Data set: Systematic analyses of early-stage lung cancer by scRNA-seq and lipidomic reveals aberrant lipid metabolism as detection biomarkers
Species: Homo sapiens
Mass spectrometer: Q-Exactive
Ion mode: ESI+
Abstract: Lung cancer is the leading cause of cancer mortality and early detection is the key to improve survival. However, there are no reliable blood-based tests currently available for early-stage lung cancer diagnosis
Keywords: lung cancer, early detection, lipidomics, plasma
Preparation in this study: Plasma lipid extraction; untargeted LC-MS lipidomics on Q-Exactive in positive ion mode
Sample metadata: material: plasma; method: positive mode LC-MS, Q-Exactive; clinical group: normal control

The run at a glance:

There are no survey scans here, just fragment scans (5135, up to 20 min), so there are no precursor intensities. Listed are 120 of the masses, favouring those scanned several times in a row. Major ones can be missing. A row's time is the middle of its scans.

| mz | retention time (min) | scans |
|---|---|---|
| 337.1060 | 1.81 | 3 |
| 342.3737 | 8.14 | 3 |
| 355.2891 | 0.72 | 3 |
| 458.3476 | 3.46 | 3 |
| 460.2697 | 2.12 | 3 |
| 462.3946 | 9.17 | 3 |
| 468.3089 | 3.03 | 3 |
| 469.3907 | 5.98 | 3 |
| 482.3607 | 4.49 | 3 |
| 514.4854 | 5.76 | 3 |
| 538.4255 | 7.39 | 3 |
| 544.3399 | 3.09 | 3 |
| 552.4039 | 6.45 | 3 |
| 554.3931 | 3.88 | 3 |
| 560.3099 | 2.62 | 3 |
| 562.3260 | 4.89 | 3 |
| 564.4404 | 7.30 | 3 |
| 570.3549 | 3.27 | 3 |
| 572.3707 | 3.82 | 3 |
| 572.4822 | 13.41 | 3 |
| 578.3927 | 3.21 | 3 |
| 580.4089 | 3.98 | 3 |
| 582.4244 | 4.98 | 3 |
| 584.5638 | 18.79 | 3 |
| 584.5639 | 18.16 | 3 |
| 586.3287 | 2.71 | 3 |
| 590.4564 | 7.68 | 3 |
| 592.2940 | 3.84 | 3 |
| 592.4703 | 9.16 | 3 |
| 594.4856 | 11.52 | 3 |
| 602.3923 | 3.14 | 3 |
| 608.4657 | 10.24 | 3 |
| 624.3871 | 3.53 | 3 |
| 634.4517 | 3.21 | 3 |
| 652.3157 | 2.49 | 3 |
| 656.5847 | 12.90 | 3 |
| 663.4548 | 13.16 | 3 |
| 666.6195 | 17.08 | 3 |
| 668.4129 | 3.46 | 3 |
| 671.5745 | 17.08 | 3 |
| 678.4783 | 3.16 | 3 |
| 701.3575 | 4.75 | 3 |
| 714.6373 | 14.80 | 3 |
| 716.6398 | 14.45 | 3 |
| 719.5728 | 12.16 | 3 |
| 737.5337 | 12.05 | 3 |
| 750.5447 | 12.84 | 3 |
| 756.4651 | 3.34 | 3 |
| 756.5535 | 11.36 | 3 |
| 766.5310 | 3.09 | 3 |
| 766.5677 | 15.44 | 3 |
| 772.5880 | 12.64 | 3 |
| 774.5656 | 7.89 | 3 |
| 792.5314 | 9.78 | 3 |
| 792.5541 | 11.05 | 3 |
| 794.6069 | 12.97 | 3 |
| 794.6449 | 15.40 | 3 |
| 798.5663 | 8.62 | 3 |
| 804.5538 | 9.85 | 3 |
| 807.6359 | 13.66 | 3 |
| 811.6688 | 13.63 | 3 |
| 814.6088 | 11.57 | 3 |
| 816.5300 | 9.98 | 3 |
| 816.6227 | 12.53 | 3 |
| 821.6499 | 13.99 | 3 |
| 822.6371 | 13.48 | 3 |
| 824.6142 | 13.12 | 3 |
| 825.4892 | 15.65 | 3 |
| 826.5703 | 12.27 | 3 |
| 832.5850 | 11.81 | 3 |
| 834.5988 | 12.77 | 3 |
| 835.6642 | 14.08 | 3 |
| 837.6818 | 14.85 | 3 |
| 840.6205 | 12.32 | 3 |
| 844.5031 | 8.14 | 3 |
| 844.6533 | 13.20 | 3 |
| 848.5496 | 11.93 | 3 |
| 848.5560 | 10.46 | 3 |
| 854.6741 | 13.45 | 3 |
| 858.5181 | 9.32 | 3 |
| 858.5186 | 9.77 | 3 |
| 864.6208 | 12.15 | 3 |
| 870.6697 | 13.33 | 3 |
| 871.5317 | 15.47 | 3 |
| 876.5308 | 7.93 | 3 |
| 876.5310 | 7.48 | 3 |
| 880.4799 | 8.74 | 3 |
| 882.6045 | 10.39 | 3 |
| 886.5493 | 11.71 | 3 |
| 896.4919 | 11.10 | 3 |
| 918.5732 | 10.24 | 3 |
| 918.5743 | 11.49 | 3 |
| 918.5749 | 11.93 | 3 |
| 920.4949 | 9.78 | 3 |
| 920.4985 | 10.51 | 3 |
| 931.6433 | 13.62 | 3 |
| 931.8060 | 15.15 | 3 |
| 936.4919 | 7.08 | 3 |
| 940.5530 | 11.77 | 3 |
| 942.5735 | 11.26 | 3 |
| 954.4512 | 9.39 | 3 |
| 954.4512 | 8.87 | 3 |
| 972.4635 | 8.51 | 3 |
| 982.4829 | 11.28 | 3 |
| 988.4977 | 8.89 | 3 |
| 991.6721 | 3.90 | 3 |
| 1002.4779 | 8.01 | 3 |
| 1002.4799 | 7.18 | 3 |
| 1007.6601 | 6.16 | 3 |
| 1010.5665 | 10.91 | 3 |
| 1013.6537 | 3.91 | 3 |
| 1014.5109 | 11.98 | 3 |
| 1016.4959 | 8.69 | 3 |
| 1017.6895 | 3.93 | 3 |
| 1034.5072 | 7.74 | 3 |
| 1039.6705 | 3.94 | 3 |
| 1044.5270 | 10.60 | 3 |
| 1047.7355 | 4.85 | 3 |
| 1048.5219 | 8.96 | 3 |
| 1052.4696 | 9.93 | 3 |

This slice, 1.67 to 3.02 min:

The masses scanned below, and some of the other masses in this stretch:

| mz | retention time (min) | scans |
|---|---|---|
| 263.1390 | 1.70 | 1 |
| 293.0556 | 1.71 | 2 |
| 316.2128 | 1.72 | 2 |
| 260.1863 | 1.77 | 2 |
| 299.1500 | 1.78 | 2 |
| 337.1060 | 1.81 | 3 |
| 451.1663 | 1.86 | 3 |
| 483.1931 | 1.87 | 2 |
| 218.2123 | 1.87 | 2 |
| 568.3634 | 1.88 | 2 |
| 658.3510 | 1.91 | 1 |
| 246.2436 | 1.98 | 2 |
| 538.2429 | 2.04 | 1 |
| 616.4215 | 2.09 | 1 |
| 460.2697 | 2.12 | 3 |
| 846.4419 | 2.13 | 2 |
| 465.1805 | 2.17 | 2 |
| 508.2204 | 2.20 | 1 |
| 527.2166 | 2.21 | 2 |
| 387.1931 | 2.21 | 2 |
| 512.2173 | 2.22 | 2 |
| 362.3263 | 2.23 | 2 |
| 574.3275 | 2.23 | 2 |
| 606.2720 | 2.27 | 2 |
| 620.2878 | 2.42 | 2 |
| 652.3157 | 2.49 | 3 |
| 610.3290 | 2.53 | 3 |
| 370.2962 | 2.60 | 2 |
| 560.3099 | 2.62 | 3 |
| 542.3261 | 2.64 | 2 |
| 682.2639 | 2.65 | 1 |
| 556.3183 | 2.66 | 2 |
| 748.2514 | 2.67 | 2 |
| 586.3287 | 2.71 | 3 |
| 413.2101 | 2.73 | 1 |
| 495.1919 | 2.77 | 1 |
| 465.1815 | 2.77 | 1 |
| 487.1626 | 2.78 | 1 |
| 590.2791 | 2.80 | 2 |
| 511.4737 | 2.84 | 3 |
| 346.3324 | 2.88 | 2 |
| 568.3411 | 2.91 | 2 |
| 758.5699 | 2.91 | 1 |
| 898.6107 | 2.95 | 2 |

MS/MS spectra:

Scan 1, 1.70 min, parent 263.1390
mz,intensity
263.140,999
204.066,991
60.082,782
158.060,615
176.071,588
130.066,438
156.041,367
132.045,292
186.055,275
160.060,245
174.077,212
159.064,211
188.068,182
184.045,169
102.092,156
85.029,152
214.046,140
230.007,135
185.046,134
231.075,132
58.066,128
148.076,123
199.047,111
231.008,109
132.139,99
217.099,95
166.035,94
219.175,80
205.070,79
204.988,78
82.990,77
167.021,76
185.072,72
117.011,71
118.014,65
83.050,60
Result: Ion C14H19N2O3+, likely [M+H]+ of C14H18N2O3; structure open. Estimated probability 0.72.
Peaks:
- 58.066 C3H8N+
- 60.082 C3H10N+
- 83.050 C5H7O+
- 85.029 C4H5O2+
- 102.092 C5H12NO+
- 130.066 C9H8N+
- 132.045 C8H6NO+
- 148.076 C9H10NO+
- 158.060 C10H8NO+
- 176.071 C10H10NO2+
- 185.072 C11H9N2O+
- 186.055 C11H8NO2+
- 204.066 C11H10NO3+
- 217.099 C12H13N2O2+
- 263.140 precursor

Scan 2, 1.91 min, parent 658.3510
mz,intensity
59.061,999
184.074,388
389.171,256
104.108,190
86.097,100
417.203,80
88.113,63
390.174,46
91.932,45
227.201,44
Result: Low-mass fragments fit 104.108 C5H14NO+, 88.113 C5H14N+, 86.097 C5H12N+, 59.061 C2H7N2+. Possible markers: 104.108 (choline).

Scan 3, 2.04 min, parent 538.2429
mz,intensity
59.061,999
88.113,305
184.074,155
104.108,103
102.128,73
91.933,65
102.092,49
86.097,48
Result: Low-mass fragments fit 104.108 C5H14NO+, 102.128 C6H16N+, 88.113 C5H14N+, 59.061 C2H7N2+.

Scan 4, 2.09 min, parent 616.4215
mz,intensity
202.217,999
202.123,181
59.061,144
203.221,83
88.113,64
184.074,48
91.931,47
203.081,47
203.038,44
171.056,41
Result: Low-mass fragments fit 88.113 C5H14N+, 59.061 C2H7N2+.

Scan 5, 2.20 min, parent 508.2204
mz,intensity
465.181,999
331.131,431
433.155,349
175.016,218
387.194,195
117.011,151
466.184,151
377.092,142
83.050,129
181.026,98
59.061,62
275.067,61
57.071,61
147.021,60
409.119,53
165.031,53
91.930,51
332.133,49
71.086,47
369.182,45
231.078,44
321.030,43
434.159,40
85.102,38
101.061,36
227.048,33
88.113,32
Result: Low-mass fragments fit 59.061 C2H7N2+, 57.071 C4H9+.

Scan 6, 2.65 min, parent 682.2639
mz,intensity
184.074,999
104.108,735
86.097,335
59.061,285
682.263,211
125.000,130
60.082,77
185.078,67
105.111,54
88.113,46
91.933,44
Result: Low-mass fragments fit 104.108 C5H14NO+, 86.097 C5H12N+, 60.082 C3H10N+, 59.061 C2H7N2+. Possible markers: 104.108 (choline).

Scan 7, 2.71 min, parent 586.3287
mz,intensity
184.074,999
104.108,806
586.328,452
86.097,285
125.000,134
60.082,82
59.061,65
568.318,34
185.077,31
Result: Low-mass fragments fit 104.108 C5H14NO+, 86.097 C5H12N+, 60.082 C3H10N+, 59.061 C2H7N2+. Possible markers: 104.108 (choline).

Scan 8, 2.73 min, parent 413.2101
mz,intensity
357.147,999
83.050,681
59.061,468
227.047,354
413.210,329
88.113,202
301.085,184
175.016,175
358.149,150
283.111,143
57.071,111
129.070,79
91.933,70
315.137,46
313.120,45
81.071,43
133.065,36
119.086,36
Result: Best ion formula, uncertain: C23H29N2O5+. The call may need more than this one scan. Estimated probability 0.59.
Candidates for C23H28N2O5 [M+H]+, with the chance of each:
- Reserpiline, COC(=O)C1=COC(C)C2CN3CCc4c([nH]c5cc(OC)c(OC)cc45)C3CC12 0.32
- not listed 0.68
Peaks:
- 57.071 C4H9+
- 59.061 C2H7N2+
- 81.071 C6H9+
- 83.050 C5H7O+
- 88.113 C5H14N+
- 129.070 C10H9+
- 227.047 C12H7N2O3+
- 283.111 C16H15N2O3+
- 301.085 C15H13N2O5+
- 313.120 C17H17N2O4+
- 315.137 C17H19N2O4+
- 357.147 C19H21N2O5+
- 413.210 precursor

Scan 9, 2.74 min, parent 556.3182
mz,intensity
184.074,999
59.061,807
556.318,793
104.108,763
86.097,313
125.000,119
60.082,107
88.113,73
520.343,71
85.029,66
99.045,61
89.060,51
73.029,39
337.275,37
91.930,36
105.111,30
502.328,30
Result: Low-mass fragments fit 104.108 C5H14NO+, 89.060 C4H9O2+, 88.113 C5H14N+, 86.097 C5H12N+, 85.029 C4H5O2+, 60.082 C3H10N+, 59.061 C2H7N2+. Possible markers: 104.108 (choline).

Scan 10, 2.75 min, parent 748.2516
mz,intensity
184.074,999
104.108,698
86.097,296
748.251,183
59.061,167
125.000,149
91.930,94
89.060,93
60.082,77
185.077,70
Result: Low-mass fragments fit 104.108 C5H14NO+, 89.060 C4H9O2+, 86.097 C5H12N+, 60.082 C3H10N+, 59.061 C2H7N2+. Possible markers: 104.108 (choline).

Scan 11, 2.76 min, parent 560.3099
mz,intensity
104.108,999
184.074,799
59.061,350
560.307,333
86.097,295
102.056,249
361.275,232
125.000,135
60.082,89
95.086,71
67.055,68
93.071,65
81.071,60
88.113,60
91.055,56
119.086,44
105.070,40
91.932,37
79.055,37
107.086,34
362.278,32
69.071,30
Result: Low-mass fragments fit 104.108 C5H14NO+, 102.056 C4H8NO2+, 95.086 C7H11+, 93.071 C7H9+, 91.055 C7H7+, 88.113 C5H14N+, 86.097 C5H12N+, 81.071 C6H9+, 67.055 C5H7+, 60.082 C3H10N+, 59.061 C2H7N2+. Possible markers: 104.108 (choline).

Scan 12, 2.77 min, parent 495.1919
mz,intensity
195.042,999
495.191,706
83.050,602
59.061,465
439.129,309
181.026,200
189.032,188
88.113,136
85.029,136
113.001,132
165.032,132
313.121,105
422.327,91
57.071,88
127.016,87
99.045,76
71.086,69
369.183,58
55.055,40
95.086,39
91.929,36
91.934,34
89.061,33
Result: Low-mass fragments fit 88.113 C5H14N+, 85.029 C4H5O2+, 71.086 C5H11+, 59.061 C2H7N2+, 57.071 C4H9+.

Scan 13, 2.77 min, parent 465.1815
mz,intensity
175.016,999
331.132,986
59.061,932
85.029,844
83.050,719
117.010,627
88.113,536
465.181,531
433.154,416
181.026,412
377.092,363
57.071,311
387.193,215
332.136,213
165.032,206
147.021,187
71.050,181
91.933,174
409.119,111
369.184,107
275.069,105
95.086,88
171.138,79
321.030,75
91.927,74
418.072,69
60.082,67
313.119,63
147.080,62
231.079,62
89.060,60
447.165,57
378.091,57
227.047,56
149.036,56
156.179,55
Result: Losses from the precursor: C4H8 to 409.119. Low-mass fragments fit 95.086 C7H11+, 89.060 C4H9O2+, 88.113 C5H14N+, 85.029 C4H5O2+, 60.082 C3H10N+, 59.061 C2H7N2+, 57.071 C4H9+. Possible markers: 85.029 (the acylcarnitine marker).

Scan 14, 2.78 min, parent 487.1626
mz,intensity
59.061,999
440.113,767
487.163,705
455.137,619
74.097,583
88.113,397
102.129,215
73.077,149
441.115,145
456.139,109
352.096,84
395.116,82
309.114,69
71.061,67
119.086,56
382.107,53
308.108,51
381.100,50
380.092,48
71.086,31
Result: Losses from the precursor: CH4O to 455.137. Low-mass fragments fit 119.086 C9H11+, 102.129 C6H16N+, 88.113 C5H14N+, 74.097 C4H12N+, 73.077 C3H9N2+, 71.061 C3H7N2+, 59.061 C2H7N2+.

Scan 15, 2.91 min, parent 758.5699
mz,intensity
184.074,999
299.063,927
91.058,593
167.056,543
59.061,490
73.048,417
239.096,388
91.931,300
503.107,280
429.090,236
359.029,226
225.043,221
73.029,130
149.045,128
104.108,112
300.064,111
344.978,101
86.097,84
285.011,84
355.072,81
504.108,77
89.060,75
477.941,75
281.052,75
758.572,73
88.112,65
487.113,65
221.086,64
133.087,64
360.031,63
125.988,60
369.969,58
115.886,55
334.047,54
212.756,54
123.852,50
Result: PC 34:2, C42H80NO8P, [M+H]+; phosphatidylcholine by its class-specific fragments.
Peaks:
- 73.029 C3H5O2+
- 86.097 C5H12N+
- 88.112 C5H14N+
- 104.108 C5H14NO+
- 149.045 C5H9O5+
- 758.572 precursor

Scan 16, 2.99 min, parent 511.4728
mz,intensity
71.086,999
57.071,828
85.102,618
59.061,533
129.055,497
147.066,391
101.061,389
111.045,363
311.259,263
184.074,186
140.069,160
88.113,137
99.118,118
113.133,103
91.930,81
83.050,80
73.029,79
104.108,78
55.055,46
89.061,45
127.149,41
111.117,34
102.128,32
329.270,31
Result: Composition C32H63O4+; not identified further. Estimated probability 0.98.
Peaks:
- 55.055 C4H7+
- 57.071 C4H9+
- 71.086 C5H11+
- 73.029 C3H5O2+
- 83.050 C5H7O+
- 85.102 C6H13+
- 99.118 C7H15+
- 101.061 C5H9O2+
- 111.045 C6H7O2+
- 113.133 C8H17+
- 127.149 C9H19+
- 129.055 C6H9O3+
- 147.066 C6H11O4+
- 311.259 C19H35O3+

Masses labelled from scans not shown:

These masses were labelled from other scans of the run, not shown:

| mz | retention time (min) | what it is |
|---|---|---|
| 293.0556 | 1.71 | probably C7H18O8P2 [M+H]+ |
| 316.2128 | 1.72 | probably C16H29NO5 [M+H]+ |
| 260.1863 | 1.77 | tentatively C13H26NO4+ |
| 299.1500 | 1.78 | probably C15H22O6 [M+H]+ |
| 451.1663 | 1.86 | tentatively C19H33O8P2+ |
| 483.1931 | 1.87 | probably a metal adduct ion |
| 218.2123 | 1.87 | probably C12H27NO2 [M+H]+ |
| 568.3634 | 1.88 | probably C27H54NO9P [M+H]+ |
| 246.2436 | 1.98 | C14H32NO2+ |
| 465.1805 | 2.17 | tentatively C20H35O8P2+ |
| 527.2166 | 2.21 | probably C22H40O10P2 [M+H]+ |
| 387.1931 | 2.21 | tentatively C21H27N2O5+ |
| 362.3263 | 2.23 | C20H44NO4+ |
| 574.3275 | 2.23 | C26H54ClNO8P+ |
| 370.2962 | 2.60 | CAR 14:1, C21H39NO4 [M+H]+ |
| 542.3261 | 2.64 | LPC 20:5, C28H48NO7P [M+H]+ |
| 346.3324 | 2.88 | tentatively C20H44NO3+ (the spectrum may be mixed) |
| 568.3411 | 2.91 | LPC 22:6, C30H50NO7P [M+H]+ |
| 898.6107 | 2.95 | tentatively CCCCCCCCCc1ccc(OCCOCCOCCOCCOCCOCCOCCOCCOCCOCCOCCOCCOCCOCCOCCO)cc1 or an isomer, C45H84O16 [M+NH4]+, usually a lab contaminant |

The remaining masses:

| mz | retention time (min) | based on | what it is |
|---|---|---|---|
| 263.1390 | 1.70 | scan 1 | probably C14H18N2O3 [M+H]+ |
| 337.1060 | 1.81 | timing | probably [M+K]+ of the molecule that gives 299.1500 (C15H22O6) |
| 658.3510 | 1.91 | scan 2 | unknown |
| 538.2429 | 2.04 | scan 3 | unknown |
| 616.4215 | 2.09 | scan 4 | unknown |
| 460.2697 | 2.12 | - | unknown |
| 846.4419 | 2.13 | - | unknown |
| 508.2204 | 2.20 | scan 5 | unknown |
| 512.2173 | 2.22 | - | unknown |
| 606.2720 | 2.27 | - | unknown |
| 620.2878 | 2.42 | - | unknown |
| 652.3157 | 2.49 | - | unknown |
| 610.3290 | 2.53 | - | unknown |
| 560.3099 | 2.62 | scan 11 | unknown |
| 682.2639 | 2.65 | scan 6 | unknown |
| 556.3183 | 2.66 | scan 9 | unknown |
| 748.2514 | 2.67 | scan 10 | unknown |
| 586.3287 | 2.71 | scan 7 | unknown |
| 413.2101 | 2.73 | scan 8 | tentatively C23H29N2O5+ |
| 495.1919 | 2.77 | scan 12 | unknown |
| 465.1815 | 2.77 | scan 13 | unknown |
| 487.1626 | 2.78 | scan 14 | unknown |
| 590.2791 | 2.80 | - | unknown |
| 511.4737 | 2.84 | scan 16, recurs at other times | C32H63O4+ (perhaps background, or a peak's tail) |
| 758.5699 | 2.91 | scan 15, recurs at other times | PC 34:2, C42H80NO8P [M+H]+ (perhaps background, or a peak's tail) |

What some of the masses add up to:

- At 1.78 min, 2 masses probably come from one molecule, C15H22O6: 299.1500 [M+H]+ and 337.1060 [M+K]+.